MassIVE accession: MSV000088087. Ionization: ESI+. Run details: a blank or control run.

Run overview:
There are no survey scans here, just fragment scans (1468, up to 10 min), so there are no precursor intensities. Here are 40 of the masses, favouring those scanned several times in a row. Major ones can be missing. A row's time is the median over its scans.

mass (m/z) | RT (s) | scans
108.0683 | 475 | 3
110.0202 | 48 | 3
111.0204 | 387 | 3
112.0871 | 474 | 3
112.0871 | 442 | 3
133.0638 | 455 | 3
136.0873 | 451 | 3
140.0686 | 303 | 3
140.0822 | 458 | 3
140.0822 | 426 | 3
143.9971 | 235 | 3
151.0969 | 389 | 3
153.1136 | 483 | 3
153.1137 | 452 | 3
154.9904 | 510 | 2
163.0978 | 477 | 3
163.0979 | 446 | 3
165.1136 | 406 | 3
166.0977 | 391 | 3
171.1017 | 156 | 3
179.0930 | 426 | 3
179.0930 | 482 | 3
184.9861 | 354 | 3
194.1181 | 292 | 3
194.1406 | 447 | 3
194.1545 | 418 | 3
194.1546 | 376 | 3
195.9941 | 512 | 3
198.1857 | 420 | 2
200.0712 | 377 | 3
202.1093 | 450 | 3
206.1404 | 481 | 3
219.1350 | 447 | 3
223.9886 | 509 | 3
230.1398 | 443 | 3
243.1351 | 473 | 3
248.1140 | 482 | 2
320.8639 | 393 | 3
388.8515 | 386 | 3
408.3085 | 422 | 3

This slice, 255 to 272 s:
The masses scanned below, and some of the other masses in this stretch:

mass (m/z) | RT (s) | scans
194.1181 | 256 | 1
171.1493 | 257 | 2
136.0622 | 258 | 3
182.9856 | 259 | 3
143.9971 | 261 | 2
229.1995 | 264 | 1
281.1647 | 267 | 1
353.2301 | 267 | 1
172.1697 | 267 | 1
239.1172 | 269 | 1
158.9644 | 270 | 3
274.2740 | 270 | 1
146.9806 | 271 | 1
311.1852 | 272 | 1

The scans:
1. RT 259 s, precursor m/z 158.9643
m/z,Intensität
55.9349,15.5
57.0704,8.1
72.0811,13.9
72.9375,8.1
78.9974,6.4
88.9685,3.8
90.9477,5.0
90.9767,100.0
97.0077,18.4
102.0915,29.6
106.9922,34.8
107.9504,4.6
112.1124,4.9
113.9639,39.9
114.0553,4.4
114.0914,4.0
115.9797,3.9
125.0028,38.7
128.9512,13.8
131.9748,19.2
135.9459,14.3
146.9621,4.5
Formula: undetermined. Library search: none.

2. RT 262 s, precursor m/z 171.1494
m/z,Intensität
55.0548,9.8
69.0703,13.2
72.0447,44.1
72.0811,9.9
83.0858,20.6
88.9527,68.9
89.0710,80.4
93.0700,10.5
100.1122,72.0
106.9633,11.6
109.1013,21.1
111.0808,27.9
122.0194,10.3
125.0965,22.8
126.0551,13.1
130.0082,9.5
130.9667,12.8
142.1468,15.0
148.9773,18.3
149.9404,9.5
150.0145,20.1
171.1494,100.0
C9H19N2O+; most likely C9H18N2O as [M+H]+. No structure assigned.
Peaks: 171.1494 precursor; 125.0965 C8H13O+ (loss of CH6N2); 111.0808 C7H11O+ (loss of C2H8N2); 109.1013 C8H13+ (loss of CH6N2O); 100.1122 C6H14N+ (loss of C3H5NO); 93.0700 C7H9+; 89.0710 C3H9N2O+ (loss of C6H10); 83.0858 C6H11+ (loss of C3H8N2O); 72.0811 C4H10N+ (loss of C5H9NO); 72.0447 C3H6NO+ (loss of C6H13N); 69.0703 C5H9+ (loss of C4H10N2O); 55.0548 C4H7+ (loss of C5H12N2O)

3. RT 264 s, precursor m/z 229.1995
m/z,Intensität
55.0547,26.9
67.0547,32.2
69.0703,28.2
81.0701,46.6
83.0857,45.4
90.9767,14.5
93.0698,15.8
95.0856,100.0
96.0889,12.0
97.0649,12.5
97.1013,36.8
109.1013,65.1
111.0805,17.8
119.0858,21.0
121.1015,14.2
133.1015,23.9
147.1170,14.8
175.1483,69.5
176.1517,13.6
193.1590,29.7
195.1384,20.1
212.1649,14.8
C13H26NO2+; most likely C13H25NO2 as [M+H]+. No structure assigned. The selected precursor is its M+1 isotope peak.

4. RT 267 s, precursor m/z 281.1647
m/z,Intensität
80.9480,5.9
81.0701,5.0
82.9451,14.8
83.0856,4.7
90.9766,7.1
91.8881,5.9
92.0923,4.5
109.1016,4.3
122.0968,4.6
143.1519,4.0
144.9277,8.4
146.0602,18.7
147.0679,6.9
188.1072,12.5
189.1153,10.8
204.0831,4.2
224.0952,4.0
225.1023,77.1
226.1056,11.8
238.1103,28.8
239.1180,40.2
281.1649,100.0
Tentative composition C18H21N2O+.
Peaks: 281.1649 precursor; 239.1180 C15H15N2O+ (loss of C3H6); 238.1103 C15H14N2O+•; 225.1023 C14H13N2O+ (loss of C4H8); 189.1153 C12H15NO+•; 188.1072 C12H14NO+ (loss of C6H7N); 146.0602 C9H8NO+ (loss of C9H13N); 122.0968 C8H12N+ (loss of C10H9NO); 109.1016 C8H13+ (loss of C10H8N2O); 83.0856 C6H11+ (loss of C12H10N2O); 81.0701 C6H9+

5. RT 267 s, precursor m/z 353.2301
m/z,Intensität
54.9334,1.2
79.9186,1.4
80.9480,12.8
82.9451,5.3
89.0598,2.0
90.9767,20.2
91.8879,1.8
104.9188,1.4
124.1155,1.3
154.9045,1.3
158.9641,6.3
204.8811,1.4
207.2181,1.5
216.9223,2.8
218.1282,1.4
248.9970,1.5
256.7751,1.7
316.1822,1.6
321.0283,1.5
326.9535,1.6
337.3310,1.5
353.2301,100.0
Tentative composition C18H34NaO5+. A better scan would help confirm this.

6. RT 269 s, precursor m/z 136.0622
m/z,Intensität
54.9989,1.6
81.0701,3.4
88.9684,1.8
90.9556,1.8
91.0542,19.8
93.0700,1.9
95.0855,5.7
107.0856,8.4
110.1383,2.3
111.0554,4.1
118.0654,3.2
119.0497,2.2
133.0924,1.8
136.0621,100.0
Tentative composition C5H6N5+. A better scan would help confirm this.

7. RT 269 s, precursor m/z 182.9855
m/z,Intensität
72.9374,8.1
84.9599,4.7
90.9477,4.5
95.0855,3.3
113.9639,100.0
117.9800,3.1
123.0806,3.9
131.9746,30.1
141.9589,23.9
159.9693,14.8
Reads as inorganic or metal-containing ion.

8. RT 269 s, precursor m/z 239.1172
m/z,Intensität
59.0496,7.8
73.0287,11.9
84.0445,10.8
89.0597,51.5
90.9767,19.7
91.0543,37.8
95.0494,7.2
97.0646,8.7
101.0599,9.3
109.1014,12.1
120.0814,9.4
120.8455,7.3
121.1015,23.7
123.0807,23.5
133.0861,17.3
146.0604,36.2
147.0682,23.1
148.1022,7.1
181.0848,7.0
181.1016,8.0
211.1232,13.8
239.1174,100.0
C15H15N2O+; most likely C15H14N2O as [M+H]+. No structure assigned.

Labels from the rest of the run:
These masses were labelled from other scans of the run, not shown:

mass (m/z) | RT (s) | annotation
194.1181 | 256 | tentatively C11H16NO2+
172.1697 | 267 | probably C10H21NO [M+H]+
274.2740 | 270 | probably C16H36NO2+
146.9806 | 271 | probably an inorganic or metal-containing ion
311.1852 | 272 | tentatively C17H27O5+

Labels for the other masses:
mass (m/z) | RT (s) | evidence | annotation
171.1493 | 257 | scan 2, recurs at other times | probably C9H18N2O [M+H]+ (perhaps background, or a peak's tail)
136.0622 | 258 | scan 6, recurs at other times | tentatively C5H6N5+ (perhaps background, or a peak's tail)
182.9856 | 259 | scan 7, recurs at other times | probably an inorganic or metal-containing ion (perhaps background, or a peak's tail)
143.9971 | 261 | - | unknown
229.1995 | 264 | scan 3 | perhaps an isotope peak of C13H26NO2+
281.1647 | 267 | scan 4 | tentatively C18H21N2O+
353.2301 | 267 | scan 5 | tentatively C18H34NaO5+
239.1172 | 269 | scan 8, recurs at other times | probably C15H14N2O [M+H]+ (perhaps background, or a peak's tail)
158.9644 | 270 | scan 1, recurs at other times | unknown (perhaps background, or a peak's tail)